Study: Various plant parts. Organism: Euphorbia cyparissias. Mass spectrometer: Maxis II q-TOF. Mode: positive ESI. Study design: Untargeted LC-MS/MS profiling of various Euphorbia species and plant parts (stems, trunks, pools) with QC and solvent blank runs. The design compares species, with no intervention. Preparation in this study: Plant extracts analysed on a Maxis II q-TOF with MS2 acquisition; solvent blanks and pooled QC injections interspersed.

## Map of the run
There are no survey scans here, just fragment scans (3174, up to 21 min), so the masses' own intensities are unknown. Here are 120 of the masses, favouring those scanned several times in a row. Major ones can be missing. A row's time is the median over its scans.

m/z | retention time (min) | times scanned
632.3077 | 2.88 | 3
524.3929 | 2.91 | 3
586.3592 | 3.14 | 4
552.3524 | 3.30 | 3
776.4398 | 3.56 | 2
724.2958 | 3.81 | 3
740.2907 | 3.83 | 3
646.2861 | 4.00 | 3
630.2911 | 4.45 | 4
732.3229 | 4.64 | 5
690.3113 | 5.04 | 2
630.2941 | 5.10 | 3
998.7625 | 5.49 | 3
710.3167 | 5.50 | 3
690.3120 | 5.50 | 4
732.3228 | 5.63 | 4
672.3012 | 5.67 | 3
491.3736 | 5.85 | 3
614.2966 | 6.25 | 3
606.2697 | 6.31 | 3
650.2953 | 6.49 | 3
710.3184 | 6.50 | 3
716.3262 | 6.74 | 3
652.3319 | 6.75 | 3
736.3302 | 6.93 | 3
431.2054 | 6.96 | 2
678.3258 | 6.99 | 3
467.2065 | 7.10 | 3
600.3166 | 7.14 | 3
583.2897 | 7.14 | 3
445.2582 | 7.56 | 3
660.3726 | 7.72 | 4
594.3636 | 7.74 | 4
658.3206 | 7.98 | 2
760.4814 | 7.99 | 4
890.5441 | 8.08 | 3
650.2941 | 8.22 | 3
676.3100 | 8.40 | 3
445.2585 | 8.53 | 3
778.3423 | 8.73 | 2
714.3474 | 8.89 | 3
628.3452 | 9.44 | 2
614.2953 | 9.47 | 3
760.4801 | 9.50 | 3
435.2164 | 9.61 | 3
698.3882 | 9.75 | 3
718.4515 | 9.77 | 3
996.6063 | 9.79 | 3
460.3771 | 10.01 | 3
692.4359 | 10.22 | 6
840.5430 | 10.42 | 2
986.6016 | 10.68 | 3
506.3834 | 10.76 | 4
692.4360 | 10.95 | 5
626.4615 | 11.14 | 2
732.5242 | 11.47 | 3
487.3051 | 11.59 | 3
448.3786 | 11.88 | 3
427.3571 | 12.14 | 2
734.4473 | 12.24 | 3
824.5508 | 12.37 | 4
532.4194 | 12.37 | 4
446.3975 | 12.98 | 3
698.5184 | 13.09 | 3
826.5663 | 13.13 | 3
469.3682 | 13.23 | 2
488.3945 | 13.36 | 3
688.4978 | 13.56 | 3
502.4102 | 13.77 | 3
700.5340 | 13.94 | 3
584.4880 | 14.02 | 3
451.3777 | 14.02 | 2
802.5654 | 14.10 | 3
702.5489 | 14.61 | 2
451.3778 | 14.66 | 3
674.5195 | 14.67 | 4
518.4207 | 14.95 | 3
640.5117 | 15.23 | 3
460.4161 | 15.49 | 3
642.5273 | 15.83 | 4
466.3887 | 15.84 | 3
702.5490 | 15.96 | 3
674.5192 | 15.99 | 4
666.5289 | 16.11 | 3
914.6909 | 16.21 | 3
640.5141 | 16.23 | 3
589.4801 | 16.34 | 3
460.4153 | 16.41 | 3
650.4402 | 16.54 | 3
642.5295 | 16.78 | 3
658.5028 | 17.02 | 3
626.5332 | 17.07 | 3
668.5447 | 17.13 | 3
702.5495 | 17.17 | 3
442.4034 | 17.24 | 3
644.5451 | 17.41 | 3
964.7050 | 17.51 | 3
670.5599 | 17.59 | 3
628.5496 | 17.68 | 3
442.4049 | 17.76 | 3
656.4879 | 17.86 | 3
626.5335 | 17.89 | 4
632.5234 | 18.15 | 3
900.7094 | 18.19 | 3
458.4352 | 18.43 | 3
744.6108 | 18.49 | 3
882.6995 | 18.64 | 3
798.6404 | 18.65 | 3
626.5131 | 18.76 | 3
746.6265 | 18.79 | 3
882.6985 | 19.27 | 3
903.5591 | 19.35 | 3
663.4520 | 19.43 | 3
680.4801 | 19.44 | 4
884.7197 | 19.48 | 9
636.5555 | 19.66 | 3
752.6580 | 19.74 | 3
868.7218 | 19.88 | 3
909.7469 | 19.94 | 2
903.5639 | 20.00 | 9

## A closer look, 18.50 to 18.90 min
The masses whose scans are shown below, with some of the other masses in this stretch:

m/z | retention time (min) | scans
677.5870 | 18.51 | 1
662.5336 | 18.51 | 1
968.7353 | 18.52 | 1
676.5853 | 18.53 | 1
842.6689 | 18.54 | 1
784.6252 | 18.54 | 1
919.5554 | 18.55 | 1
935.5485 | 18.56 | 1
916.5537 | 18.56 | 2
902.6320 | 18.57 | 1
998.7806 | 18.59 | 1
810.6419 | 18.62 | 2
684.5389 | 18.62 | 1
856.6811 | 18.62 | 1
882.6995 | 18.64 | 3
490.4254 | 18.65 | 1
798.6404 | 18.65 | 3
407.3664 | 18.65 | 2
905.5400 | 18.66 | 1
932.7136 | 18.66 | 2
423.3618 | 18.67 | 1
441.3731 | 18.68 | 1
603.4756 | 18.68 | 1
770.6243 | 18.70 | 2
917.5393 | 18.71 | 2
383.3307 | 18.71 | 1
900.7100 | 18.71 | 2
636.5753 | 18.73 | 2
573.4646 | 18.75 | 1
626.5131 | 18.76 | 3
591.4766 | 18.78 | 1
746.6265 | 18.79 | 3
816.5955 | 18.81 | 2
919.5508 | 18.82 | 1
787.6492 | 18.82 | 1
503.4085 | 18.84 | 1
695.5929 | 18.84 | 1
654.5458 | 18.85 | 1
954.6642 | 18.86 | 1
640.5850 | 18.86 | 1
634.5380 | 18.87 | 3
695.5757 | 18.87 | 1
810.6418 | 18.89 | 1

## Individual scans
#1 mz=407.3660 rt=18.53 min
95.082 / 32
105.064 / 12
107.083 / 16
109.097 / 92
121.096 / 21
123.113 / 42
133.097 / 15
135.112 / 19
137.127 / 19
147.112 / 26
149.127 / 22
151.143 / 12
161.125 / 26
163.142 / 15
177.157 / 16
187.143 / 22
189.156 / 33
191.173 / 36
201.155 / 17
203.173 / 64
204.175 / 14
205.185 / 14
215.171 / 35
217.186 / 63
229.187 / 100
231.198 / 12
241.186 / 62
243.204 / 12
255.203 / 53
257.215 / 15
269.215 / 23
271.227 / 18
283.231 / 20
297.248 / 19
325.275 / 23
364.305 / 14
Ion formula C30H47+; adduct and structure open. Some main peaks are unassigned, so the spectrum may be mixed.

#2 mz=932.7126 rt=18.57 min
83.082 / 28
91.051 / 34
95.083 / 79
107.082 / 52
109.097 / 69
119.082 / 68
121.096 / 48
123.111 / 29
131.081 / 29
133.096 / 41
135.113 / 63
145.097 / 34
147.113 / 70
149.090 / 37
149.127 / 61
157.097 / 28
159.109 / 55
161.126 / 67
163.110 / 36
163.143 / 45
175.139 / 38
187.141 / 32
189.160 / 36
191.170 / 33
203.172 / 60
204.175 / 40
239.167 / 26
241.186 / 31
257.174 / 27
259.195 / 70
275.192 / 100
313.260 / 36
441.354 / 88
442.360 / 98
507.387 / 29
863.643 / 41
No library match. No confident formula. Fragments with one fitting formula: 149.127 C6H17N2O2+, 149.090 C5H13N2O3+.

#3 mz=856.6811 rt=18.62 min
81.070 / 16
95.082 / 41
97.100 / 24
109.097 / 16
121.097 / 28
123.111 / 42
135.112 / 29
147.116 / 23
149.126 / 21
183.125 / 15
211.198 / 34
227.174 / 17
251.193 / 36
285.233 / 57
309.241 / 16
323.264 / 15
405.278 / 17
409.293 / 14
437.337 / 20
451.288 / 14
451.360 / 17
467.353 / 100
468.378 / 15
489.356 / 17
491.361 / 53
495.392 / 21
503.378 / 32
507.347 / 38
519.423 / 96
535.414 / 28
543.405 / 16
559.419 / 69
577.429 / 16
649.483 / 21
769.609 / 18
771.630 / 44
A weak lead: PA 46:3, C49H91O8P, [M+NH4]+.
Peak formulas, by exact mass:
  81.070 C6H9+
  97.100 C7H13+
  147.116 C11H15+
  309.241 C19H33O3+
  451.288 C29H39O4+
  507.347 C26H52O7P+
  543.405 C27H60O8P+
  649.483 C35H70O8P+
  769.609 C45H86O7P+ loss of C4H9NO
  771.630 C45H88O7P+ loss of C4H7NO

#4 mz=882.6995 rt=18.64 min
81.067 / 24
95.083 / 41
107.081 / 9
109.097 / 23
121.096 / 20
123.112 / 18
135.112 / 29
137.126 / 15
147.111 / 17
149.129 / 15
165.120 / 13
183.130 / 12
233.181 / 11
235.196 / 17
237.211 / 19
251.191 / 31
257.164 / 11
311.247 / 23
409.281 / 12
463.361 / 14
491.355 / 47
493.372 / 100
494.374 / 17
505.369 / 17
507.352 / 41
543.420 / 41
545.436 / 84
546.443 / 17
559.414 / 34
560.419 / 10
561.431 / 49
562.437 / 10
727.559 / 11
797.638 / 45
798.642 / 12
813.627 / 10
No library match. No confident formula. Fragments with one fitting formula: 147.111 C6H15N2O2+.

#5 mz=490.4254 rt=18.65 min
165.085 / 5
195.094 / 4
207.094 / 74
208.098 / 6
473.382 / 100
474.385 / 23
Ion formula C31H56NO3+; adduct and structure open. A better scan would help confirm this.

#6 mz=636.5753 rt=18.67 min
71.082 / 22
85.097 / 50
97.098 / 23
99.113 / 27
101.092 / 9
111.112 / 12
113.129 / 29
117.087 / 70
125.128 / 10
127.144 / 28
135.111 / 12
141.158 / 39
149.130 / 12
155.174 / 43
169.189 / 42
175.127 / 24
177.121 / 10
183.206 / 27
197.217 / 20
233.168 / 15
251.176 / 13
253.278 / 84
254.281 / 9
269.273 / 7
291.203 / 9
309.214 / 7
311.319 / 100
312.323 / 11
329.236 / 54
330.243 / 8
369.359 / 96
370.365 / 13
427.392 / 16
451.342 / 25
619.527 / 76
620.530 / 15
Ion formula probably C36H78NO7+. A better scan would help confirm this. Some main peaks are unassigned, so the spectrum may be mixed.

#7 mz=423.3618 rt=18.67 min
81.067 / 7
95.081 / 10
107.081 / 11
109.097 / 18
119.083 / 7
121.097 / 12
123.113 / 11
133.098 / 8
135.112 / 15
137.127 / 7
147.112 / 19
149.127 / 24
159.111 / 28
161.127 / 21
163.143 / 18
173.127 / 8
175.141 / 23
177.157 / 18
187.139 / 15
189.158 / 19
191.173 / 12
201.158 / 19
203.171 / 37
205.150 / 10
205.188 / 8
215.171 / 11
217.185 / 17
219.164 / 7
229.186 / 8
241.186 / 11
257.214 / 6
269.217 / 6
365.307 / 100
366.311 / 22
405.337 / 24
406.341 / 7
Ion formula probably C30H47O+. Some main peaks are unassigned, so the spectrum may be mixed.

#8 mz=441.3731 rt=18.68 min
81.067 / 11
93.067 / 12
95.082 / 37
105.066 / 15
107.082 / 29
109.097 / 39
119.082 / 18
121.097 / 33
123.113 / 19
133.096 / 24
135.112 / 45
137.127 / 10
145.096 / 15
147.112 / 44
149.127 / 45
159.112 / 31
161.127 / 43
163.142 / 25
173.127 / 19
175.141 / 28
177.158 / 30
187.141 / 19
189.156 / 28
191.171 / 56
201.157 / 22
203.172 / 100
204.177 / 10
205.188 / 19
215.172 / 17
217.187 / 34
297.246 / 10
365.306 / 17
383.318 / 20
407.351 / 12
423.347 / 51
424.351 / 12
Ion formula C30H49O2+; adduct and structure open. Some main peaks are unassigned, so the spectrum may be mixed.

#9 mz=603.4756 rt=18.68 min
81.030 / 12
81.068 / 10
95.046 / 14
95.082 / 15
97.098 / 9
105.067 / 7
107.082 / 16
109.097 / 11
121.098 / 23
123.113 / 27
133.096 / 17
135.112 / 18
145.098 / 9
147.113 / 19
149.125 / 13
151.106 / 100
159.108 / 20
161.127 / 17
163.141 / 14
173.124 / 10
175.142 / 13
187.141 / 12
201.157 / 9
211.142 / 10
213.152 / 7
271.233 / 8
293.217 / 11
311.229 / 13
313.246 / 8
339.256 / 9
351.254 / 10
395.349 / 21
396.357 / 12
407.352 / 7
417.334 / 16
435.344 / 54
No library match. No confident formula. Fragments with one fitting formula: 151.106 C5H15N2O3+.

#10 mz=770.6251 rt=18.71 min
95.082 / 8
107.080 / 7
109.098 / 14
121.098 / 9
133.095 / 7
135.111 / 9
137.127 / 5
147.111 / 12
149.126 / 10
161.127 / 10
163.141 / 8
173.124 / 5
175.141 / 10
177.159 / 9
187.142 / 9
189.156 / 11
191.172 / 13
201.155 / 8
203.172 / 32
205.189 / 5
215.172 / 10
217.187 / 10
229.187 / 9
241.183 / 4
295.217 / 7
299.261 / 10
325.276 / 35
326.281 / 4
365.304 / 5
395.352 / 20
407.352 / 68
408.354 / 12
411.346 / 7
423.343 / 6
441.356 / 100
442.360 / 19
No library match. No confident formula. Fragments with one fitting formula: 149.126 C6H17N2O2+.

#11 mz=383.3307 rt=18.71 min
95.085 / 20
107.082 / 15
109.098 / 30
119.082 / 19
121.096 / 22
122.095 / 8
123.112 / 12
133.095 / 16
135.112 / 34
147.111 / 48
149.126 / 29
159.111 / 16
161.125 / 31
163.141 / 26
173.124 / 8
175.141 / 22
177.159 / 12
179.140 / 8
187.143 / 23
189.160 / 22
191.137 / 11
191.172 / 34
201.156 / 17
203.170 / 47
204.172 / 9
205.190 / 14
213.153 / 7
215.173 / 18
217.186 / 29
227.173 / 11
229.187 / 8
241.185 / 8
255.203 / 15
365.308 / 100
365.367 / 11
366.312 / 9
Ion formula probably C27H43O+. Some main peaks are unassigned, so the spectrum may be mixed.

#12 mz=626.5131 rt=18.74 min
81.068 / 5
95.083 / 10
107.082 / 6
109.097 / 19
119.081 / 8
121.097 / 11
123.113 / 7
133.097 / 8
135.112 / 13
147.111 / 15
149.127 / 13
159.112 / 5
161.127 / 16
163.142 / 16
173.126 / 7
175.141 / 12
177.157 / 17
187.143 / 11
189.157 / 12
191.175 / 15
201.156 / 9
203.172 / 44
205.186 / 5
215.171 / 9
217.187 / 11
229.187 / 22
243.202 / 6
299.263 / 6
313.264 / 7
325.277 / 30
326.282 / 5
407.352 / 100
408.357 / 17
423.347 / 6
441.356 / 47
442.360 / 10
Ion formula probably C35H68N3O6+.
Peak formulas, by exact mass:
  81.068 C6H9+
  107.082 C3H11N2O2+
  119.081 C4H11N2O2+
  135.112 C5H15N2O2+
  147.111 C6H15N2O2+
  149.127 C6H17N2O2+
  159.112 C7H15N2O2+
  161.127 C7H17N2O2+
  163.142 C7H19N2O2+
  173.126 C8H17N2O2+
  177.157 C8H21N2O2+
  187.143 C9H19N2O2+
  191.175 C9H23N2O2+
  313.264 C21H33N2+
  441.356 C26H49O5+

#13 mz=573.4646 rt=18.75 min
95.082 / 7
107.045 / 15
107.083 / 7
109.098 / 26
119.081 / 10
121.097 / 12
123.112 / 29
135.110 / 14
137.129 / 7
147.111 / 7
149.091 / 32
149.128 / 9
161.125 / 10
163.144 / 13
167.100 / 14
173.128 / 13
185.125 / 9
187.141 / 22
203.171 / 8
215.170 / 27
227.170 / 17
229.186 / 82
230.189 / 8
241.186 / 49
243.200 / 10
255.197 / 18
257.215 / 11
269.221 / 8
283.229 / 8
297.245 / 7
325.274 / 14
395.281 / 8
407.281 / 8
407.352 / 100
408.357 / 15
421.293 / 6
Ion formula probably C40H61O2+. A better scan would help confirm this. Some main peaks are unassigned, so the spectrum may be mixed.

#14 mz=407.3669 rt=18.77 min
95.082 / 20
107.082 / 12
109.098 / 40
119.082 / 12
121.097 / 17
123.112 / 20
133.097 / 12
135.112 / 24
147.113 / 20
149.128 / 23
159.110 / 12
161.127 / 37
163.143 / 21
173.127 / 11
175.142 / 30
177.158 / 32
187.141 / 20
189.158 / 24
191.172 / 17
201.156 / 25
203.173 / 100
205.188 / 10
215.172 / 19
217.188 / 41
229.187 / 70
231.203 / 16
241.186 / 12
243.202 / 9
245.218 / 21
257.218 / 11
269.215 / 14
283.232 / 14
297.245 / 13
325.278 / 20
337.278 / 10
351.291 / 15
Ion formula C30H47+; adduct and structure open.

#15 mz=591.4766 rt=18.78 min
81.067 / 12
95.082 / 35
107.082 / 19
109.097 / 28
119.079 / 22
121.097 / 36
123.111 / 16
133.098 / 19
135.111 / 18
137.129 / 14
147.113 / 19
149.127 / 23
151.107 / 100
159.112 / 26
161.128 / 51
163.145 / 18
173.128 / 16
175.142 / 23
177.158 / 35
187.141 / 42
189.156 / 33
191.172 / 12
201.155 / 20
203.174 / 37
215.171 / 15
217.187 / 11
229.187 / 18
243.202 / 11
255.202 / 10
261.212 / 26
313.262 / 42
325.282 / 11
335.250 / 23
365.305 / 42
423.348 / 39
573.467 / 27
Ion formula probably C40H63O3+. A better scan would help confirm this. Some main peaks are unassigned, so the spectrum may be mixed.

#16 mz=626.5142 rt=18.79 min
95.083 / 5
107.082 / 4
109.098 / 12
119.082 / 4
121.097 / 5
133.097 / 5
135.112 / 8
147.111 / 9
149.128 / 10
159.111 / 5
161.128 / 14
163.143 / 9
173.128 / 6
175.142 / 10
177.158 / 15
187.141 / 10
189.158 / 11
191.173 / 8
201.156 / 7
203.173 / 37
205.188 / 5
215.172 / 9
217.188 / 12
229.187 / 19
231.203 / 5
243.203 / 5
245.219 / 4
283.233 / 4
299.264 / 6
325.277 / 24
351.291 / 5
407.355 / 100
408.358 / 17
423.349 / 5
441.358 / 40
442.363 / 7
Ion formula probably C35H68N3O6+.
Peak formulas, by exact mass:
  107.082 C3H11N2O2+
  119.082 C4H11N2O2+
  135.112 C5H15N2O2+
  147.111 C6H15N2O2+
  149.128 C6H17N2O2+
  159.111 C7H15N2O2+
  161.128 C7H17N2O2+
  163.143 C7H19N2O2+
  173.128 C8H17N2O2+
  175.142 C8H19N2O2+
  177.158 C8H21N2O2+
  189.158 C9H21N2O2+
  191.173 C9H23N2O2+
  203.173 C10H23N2O2+
  217.188 C11H25N2O2+
  351.291 C22H39O3+
  407.355 C26H47O3+
  423.349 C26H47O4+
  441.358 C26H49O5+

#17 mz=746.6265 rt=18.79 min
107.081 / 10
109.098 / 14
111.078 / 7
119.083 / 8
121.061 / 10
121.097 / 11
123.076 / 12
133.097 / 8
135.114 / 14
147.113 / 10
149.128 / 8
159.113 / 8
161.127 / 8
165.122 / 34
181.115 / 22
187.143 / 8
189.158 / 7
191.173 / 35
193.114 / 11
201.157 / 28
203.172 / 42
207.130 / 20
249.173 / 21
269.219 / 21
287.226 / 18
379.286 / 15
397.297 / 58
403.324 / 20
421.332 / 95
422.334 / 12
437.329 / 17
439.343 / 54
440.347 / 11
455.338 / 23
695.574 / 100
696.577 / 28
Ion formula probably C46H84NO6+. A better scan would help confirm this. Some main peaks are unassigned, so the spectrum may be mixed.

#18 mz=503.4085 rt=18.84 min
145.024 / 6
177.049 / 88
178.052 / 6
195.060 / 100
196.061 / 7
Ion formula probably C32H55O4+. Another ion of the same compound would help confirm this. Some main peaks are unassigned, so the spectrum may be mixed.

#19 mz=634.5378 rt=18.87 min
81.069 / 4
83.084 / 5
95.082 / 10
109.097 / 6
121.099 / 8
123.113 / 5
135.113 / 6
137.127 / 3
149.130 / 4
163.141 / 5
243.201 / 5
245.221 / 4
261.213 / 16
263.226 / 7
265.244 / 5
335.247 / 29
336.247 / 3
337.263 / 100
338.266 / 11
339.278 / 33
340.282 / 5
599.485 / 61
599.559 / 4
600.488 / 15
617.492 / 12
Ion formula probably C39H72NO5+.
Peak formulas, by exact mass:
  81.069 C6H9+
  83.084 C6H11+

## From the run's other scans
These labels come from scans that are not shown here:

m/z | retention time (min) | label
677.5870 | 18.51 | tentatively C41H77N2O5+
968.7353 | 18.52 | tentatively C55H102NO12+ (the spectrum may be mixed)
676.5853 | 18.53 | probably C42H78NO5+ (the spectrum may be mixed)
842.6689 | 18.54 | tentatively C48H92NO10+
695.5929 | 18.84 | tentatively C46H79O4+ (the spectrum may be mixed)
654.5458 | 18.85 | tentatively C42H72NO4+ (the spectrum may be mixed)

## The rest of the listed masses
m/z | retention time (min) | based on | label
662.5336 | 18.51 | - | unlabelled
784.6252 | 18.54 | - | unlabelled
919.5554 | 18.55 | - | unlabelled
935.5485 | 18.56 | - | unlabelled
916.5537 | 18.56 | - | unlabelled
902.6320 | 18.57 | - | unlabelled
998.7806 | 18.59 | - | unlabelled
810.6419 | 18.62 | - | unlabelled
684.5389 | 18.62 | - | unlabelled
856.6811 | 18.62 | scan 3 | tentatively PA 46:3, C49H91O8P [M+NH4]+
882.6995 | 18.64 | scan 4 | unlabelled
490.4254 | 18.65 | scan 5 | probably C31H56NO3+
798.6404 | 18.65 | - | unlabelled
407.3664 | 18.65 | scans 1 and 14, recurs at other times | probably C30H47+ (the spectrum may be mixed) (perhaps background, or a peak's tail)
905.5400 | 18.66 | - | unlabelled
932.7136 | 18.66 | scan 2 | unlabelled
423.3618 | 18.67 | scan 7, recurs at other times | tentatively C30H47O+ (the spectrum may be mixed) (perhaps background, or a peak's tail)
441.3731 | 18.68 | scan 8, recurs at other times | probably C30H49O2+ (the spectrum may be mixed) (perhaps background, or a peak's tail)
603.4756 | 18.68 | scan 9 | unlabelled
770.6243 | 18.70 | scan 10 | unlabelled
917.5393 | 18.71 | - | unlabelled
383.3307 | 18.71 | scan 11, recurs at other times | tentatively C27H43O+ (the spectrum may be mixed) (perhaps background, or a peak's tail)
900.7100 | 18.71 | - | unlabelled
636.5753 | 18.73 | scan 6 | tentatively C36H78NO7+ (the spectrum may be mixed)
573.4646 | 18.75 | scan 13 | tentatively C40H61O2+ (the spectrum may be mixed)
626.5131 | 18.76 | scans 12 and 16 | tentatively C35H68N3O6+
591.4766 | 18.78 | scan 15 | tentatively C40H63O3+ (the spectrum may be mixed)
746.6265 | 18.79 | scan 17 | tentatively C46H84NO6+ (the spectrum may be mixed)
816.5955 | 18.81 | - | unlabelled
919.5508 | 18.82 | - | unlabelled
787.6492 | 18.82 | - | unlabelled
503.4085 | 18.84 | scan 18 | tentatively C32H55O4+ (the spectrum may be mixed)
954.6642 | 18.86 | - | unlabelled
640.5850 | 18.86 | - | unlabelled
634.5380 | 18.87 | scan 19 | tentatively C39H72NO5+
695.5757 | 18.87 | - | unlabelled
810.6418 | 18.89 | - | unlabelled